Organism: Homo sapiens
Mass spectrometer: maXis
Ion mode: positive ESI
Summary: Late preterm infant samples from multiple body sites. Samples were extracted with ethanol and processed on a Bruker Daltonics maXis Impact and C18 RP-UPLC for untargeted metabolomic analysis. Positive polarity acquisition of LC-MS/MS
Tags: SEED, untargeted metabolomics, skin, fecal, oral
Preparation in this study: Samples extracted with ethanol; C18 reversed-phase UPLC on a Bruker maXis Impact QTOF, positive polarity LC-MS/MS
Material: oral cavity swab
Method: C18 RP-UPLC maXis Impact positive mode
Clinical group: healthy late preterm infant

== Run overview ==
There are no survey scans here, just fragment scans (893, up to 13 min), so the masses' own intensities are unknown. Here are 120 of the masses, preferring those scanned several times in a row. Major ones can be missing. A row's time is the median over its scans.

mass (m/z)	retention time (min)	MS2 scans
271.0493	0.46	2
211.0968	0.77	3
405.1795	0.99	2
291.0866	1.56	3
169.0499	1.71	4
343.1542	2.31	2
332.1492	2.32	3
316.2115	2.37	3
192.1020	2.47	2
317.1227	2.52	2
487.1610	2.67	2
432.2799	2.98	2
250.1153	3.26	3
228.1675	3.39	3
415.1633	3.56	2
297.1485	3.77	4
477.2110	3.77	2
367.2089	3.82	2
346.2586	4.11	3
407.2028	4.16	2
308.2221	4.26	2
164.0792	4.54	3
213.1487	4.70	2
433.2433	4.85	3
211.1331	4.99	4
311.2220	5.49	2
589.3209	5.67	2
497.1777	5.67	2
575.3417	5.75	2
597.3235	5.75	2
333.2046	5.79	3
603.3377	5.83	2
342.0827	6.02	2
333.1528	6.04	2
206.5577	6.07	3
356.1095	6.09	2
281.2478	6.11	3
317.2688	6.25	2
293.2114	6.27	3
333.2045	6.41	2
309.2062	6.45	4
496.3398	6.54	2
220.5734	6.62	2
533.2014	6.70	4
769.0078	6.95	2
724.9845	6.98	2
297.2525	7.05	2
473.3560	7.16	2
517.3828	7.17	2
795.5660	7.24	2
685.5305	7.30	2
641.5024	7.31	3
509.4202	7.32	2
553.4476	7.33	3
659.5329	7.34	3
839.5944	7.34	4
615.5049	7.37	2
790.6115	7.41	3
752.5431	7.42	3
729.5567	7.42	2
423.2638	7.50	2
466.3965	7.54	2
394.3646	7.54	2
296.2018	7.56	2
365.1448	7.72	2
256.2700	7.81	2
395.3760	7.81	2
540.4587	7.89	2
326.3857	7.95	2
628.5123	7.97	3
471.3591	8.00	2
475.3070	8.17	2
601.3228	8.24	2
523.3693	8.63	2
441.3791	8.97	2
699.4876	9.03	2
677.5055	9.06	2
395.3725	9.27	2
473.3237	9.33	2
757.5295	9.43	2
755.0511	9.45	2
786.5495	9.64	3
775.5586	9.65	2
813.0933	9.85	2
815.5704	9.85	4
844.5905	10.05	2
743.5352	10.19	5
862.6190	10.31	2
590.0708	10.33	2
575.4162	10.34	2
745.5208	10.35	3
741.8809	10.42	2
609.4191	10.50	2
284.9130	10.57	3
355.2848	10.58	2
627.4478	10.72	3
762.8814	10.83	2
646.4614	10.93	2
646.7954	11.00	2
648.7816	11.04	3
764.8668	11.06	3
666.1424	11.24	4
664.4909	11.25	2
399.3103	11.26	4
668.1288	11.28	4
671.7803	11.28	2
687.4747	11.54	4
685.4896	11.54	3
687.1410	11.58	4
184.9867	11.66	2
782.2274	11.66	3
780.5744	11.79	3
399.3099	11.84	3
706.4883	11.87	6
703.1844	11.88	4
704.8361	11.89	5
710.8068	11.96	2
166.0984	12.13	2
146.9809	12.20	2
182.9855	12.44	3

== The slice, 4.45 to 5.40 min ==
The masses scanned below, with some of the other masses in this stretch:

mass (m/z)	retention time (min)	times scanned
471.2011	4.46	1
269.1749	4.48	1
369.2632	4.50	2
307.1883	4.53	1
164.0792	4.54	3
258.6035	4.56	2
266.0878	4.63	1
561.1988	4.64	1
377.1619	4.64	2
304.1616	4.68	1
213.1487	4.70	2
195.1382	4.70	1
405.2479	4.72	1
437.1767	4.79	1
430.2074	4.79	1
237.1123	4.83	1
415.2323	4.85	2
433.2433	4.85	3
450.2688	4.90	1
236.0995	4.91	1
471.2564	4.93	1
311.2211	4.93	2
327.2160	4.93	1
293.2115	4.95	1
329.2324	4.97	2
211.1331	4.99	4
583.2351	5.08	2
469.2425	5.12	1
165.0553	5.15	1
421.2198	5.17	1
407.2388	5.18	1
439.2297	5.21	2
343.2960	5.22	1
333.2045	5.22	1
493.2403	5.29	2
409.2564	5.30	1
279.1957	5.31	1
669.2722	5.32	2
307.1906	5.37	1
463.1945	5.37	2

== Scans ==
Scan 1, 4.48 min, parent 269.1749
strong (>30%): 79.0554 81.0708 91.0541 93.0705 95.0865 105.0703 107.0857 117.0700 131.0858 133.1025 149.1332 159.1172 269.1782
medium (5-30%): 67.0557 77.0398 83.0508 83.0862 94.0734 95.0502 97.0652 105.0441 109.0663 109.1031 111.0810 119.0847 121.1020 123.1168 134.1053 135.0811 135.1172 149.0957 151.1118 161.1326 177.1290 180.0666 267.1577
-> Ion formula C15H25O4+; adduct and structure open. Estimated probability 1.00.
Assigned peaks: 77.0398 C6H5+; 79.0554 C6H7+; 81.0708 C6H9+; 83.0862 C6H11+; 91.0541 C7H7+; 93.0705 C7H9+; 95.0502 C6H7O+; 95.0865 C7H11+; 97.0652 C6H9O+; 105.0703 C8H9+; 107.0857 C8H11+; 111.0810 C7H11O+; 117.0700 C9H9+; 121.1020 C9H13+; 123.1168 C9H15+; 131.0858 C10H11+; 133.1025 C10H13+; 135.0811 C9H11O+; 135.1172 C10H15+; 149.0957 C10H13O+; 149.1332 C11H17+; 151.1118 C10H15O+; 159.1172 C12H15+; 161.1326 C12H17+; 177.1290 C12H17O+ (C3H8O3 lost); 269.1782 C15H25O4+ (precursor)

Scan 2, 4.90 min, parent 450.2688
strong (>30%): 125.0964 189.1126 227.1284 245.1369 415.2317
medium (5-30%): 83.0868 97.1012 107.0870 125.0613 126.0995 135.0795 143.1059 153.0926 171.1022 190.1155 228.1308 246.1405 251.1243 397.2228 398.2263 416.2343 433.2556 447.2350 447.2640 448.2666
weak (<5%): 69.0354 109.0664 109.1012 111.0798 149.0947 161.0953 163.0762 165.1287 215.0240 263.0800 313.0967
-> Tentative composition C21H40NO9+.
Assigned peaks: 83.0868 C6H11+; 97.1012 C7H13+; 111.0798 C7H11O+; 125.0964 C8H13O+; 163.0762 C10H11O2+; 165.1287 C11H17O+; 171.1022 C9H15O3+; 189.1126 C9H17O4+; 227.1284 C12H19O4+; 397.2228 C21H33O7+ (2 H2O + NH3 lost); 415.2317 C21H35O8+ (H2O + NH3 lost)

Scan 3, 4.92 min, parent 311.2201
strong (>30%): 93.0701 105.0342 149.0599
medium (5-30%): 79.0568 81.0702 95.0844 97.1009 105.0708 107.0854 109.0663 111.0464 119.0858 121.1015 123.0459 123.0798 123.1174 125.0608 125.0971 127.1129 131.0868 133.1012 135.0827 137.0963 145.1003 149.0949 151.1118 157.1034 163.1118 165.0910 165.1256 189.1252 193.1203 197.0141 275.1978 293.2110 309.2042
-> Ion formula C18H31O4+; adduct and structure open. A better scan would help confirm this. Estimated probability 0.95.
Assigned peaks: 81.0702 C6H9+; 93.0701 C7H9+; 97.1009 C7H13+; 105.0342 C7H5O+; 105.0708 C8H9+; 107.0854 C8H11+; 119.0858 C9H11+; 121.1015 C9H13+; 123.1174 C9H15+; 125.0608 C7H9O2+; 125.0971 C8H13O+; 127.1129 C8H15O+; 131.0868 C10H11+; 133.1012 C10H13+; 137.0963 C9H13O+; 149.0599 C9H9O2+; 151.1118 C10H15O+; 163.1118 C11H15O+; 165.0910 C10H13O2+; 293.2110 C18H29O3+ (H2O lost)

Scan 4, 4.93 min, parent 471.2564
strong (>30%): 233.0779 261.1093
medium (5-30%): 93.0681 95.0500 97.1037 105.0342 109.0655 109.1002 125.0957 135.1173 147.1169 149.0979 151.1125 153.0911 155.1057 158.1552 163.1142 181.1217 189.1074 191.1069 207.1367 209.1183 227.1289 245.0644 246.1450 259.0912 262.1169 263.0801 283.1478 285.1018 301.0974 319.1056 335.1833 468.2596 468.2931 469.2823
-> Tentative composition C26H33F2N4O2+. Estimated probability 0.58.
Structure candidates for C26H32F2N4O2 [M+H]+, most likely first: 32% Nc1ncc(-c2ccc(C34CC3CN(C(CF)CF)C4)cc2)cc1C(=O)NC1CCC(O)CC1; 68% not listed
Assigned peaks: 125.0957 C8H13O+; 135.1173 C10H15+; 147.1169 C11H15+; 149.0979 C7H14FO2+; 153.0911 C9H13O2+; 158.1552 C9H20NO+; 163.1142 C8H16FO2+; 189.1074 C13H14F+; 191.1069 C12H15O2+; 227.1289 C13H15N4+; 245.0644 C12H7F2N4+; 259.0912 C19H12F+; 262.1169 C14H14F2N3+

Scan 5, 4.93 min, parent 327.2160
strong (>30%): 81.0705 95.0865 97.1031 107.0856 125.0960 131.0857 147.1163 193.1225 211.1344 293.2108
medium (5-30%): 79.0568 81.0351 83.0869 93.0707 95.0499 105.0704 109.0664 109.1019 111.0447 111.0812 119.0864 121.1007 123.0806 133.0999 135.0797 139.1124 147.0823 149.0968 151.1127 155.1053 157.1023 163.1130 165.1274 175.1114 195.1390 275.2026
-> Likely formula C18H30O5 ([M+H]+, ion C18H31O5+). Estimated probability 0.75.
Assigned peaks: 81.0705 C6H9+; 93.0707 C7H9+; 95.0499 C6H7O+; 95.0865 C7H11+; 105.0704 C8H9+; 107.0856 C8H11+; 109.1019 C8H13+; 111.0447 C6H7O2+; 111.0812 C7H11O+; 119.0864 C9H11+; 121.1007 C9H13+; 123.0806 C8H11O+; 125.0960 C8H13O+; 131.0857 C10H11+; 139.1124 C9H15O+; 149.0968 C10H13O+; 151.1127 C10H15O+; 157.1023 C12H13+; 163.1130 C11H15O+; 165.1274 C11H17O+; 175.1114 C12H15O+; 193.1225 C12H17O2+; 195.1390 C12H19O2+; 211.1344 C12H19O3+

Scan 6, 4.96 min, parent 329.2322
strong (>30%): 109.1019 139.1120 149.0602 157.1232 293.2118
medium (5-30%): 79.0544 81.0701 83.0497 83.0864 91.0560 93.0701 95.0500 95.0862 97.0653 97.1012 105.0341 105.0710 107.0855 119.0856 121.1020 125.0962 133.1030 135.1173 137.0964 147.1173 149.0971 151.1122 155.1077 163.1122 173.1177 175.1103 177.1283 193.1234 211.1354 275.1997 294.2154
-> Tentatively the lipid FA 18:2;O3 (C18H32O5, [M+H]+). Estimated probability 0.57.
Assigned peaks: 79.0544 C6H7+; 81.0701 C6H9+; 83.0497 C5H7O+; 83.0864 C6H11+; 93.0701 C7H9+; 95.0500 C6H7O+; 95.0862 C7H11+; 97.0653 C6H9O+; 97.1012 C7H13+; 105.0341 C7H5O+; 105.0710 C8H9+; 107.0855 C8H11+; 109.1019 C8H13+; 119.0856 C9H11+; 121.1020 C9H13+; 125.0962 C8H13O+; 135.1173 C10H15+; 137.0964 C9H13O+; 139.1120 C9H15O+; 147.1173 C11H15+; 149.0602 C9H9O2+; 149.0971 C10H13O+; 151.1122 C10H15O+; 155.1077 C9H15O2+; 157.1232 C9H17O2+; 163.1122 C11H15O+; 173.1177 C9H17O3+; 177.1283 C12H17O+; 275.1997 C18H27O2+ (3 H2O lost); 293.2118 C18H29O3+ (2 H2O lost)

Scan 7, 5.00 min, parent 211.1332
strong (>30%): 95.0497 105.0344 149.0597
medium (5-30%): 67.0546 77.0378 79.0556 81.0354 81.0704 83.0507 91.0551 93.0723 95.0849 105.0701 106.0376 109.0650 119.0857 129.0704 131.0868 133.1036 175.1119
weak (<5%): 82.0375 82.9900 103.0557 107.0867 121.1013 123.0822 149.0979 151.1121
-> Likely formula C12H18O3 ([M+H]+, ion C12H19O3+). Estimated probability 0.82.
Assigned peaks: 67.0546 C5H7+; 77.0378 C6H5+; 81.0704 C6H9+; 91.0551 C7H7+; 95.0497 C6H7O+; 95.0849 C7H11+; 105.0344 C7H5O+; 105.0701 C8H9+; 109.0650 C7H9O+; 119.0857 C9H11+ (C3H8O3 lost); 121.1013 C9H13+ (C3H6O3 lost); 129.0704 C10H9+; 131.0868 C10H11+; 149.0597 C9H9O2+; 151.1121 C10H15O+ (C2H4O2 lost); 175.1119 C12H15O+ (2 H2O lost)

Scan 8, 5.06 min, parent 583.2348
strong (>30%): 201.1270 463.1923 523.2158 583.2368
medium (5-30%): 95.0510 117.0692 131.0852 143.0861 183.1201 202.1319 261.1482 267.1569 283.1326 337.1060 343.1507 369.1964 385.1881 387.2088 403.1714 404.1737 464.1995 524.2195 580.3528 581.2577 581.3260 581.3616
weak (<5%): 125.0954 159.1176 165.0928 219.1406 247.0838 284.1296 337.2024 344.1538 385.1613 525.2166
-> Likely formula C26H40O13 ([M+Na]+, ion C26H40NaO13+). A better scan would help confirm this. Estimated probability 0.70.
Assigned peaks: 117.0692 C9H9+; 131.0852 C10H11+; 143.0861 C11H11+; 159.1176 C12H15+; 201.1270 C14H17O+; 267.1569 C13H24NaO4+; 337.2024 C19H29O5+; 343.1507 C18H24NaO5+; 385.1613 C20H26NaO6+; 385.1881 C19H29O8+; 403.1714 C20H28NaO7+; 523.2158 C24H36NaO11+ (C2H4O2 lost); 583.2368 C26H40NaO13+ (precursor)

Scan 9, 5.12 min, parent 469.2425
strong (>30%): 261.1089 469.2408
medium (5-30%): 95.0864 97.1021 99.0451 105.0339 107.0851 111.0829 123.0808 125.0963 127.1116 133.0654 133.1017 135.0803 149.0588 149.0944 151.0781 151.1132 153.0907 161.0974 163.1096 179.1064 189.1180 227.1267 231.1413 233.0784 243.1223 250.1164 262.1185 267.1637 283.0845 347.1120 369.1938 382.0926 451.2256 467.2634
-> Small ions: 151.1132 C10H15O+, 133.1017 C10H13+, 107.0851 C8H11+, 99.0451 C5H7O2+, 97.1021 C7H13+, 95.0864 C7H11+.

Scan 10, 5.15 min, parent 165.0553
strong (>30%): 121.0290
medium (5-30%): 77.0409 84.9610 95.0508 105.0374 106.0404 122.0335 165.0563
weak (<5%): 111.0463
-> Tentative composition C9H9O3+. A better scan would help confirm this. Estimated probability 0.90.
Assigned peaks: 121.0290 C7H5O2+ (C2H4O lost); 165.0563 C9H9O3+ (precursor)

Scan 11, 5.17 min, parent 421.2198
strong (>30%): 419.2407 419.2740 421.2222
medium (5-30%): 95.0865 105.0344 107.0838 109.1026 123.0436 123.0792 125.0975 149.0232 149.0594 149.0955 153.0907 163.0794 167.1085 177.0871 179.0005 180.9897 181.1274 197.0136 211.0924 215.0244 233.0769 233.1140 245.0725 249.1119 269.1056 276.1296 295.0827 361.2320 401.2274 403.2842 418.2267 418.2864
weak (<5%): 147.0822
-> Small ions: 125.0975 C8H13O+, 109.1026 C8H13+, 95.0865 C7H11+.

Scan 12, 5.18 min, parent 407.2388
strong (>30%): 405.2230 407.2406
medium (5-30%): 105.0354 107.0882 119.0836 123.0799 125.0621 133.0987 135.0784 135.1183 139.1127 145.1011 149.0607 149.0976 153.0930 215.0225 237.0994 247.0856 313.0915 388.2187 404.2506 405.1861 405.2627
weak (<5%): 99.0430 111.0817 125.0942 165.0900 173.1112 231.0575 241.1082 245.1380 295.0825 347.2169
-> Small ions: 149.0976 C10H13O+, 145.1011 C11H13+, 139.1127 C9H15O+, 111.0817 C7H11O+.

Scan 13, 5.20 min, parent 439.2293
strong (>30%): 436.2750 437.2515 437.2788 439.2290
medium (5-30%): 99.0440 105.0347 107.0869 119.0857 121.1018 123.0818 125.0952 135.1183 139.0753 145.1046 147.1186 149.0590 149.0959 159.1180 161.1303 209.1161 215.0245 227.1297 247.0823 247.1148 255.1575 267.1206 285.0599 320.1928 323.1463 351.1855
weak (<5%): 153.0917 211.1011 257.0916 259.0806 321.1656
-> Small ions: 159.1180 C12H15+, 123.0818 C8H11O+, 121.1018 C9H13+, 119.0857 C9H11+, 107.0869 C8H11+.

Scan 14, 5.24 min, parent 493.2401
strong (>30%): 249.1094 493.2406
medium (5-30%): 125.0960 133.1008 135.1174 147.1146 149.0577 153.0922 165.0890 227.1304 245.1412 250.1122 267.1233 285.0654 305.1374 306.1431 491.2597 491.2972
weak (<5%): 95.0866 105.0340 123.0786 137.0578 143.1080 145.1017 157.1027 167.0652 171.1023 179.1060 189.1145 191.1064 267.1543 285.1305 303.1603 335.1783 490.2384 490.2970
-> Likely formula C24H38O9 ([M+Na]+, ion C24H38NaO9+). A better scan would help confirm this. Estimated probability 0.78.
Assigned peaks: 95.0866 C7H11+; 105.0340 C7H5O+; 123.0786 C6H12NaO+; 125.0960 C8H13O+; 133.1008 C10H13+; 135.1174 C10H15+; 137.0578 C6H10NaO2+; 143.1080 C8H15O2+; 145.1017 C11H13+; 149.0577 C7H10NaO2+; 153.0922 C9H13O2+; 157.1027 C12H13+; 165.0890 C8H14NaO2+; 171.1023 C9H15O3+; 179.1060 C9H16NaO2+; 191.1064 C12H15O2+; 249.1094 C12H18NaO4+; 267.1233 C14H19O5+; 285.1305 C12H22NaO6+; 303.1603 C18H23O4+; 493.2406 C24H38NaO9+ (precursor)

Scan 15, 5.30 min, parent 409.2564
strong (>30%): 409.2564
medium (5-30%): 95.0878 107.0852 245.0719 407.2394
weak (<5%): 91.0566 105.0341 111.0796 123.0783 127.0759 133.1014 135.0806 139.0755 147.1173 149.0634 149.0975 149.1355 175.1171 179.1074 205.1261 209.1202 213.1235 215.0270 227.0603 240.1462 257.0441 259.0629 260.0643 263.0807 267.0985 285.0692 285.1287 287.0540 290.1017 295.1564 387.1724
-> Small ions: 149.0975 C10H13O+, 147.1173 C11H15+, 133.1014 C10H13+, 107.0852 C8H11+.

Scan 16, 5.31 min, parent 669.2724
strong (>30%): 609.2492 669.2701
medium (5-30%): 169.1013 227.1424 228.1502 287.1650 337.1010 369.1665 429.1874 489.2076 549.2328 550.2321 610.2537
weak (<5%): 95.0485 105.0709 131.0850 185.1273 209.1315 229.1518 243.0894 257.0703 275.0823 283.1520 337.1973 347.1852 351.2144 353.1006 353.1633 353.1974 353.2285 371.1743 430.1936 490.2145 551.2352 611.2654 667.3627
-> Tentative composition C30H46NaO15+.

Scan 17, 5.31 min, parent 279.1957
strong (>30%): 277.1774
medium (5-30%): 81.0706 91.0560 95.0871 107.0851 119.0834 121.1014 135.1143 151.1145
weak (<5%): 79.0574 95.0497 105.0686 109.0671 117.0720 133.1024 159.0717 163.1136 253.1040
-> Tentative composition C17H27O3+. The call may need more than this one scan.

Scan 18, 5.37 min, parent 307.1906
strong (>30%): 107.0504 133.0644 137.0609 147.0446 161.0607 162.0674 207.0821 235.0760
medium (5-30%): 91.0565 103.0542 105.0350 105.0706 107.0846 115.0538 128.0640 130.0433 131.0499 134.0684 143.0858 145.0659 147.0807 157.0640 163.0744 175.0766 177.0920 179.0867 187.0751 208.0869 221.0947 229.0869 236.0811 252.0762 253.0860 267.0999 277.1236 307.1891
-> Tentatively the lipid FA 18:5;O2 (C18H26O4, [M+H]+). A better scan would help confirm this. Estimated probability 0.62.
Assigned peaks: 103.0542 C8H7+; 105.0706 C8H9+; 107.0504 C7H7O+; 115.0538 C9H7+; 131.0499 C9H7O+; 133.0644 C9H9O+; 137.0609 C8H9O2+; 143.0858 C11H11+; 145.0659 C10H9O+; 147.0446 C9H7O2+; 147.0807 C10H11O+; 161.0607 C10H9O2+; 162.0674 C10H10O2+•; 175.0766 C11H11O2+; 177.0920 C11H13O2+; 307.1891 C18H27O4+ (precursor)

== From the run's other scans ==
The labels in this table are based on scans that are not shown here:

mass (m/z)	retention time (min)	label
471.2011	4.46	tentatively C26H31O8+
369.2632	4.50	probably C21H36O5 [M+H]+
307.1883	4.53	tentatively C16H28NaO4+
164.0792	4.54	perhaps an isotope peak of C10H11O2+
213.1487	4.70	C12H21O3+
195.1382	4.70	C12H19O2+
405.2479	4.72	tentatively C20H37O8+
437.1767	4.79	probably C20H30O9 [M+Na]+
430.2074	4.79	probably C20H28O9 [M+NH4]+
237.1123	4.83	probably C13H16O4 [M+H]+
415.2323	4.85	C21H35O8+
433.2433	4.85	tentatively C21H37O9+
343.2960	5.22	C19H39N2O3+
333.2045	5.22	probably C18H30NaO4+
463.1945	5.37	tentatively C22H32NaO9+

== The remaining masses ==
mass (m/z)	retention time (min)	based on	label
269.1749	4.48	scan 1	C15H25O4+
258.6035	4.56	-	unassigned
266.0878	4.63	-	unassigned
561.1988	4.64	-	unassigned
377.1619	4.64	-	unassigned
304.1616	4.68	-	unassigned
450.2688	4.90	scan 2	tentatively C21H40NO9+
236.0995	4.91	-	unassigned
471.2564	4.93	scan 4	tentatively C26H33F2N4O2+
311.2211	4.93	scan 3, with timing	probably [M+H-H2O]+ of the molecule that gives 329.2324 (tentatively FA 18:2;O3)
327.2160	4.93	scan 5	probably C18H30O5 [M+H]+
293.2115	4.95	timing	probably [M+H-2H2O]+ of the molecule that gives 329.2324 (tentatively FA 18:2;O3)
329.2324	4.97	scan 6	tentatively FA 18:2;O3, C18H32O5 [M+H]+
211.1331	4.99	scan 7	probably C12H18O3 [M+H]+
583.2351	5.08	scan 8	probably C26H40O13 [M+Na]+
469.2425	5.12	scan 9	unassigned
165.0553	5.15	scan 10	tentatively C9H9O3+
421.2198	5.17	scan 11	unassigned
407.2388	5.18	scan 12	unassigned
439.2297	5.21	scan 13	unassigned
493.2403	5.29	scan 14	probably C24H38O9 [M+Na]+
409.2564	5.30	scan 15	unassigned
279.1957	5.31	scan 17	tentatively C17H27O3+
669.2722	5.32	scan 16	tentatively C30H46NaO15+
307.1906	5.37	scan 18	tentatively FA 18:5;O2, C18H26O4 [M+H]+

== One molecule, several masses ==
- At 4.97 min, 3 masses probably come from one molecule, tentatively FA 18:2;O3 (C18H32O5): 329.2324 [M+H]+, 311.2211 [M+H-H2O]+ and 293.2115 [M+H-2H2O]+.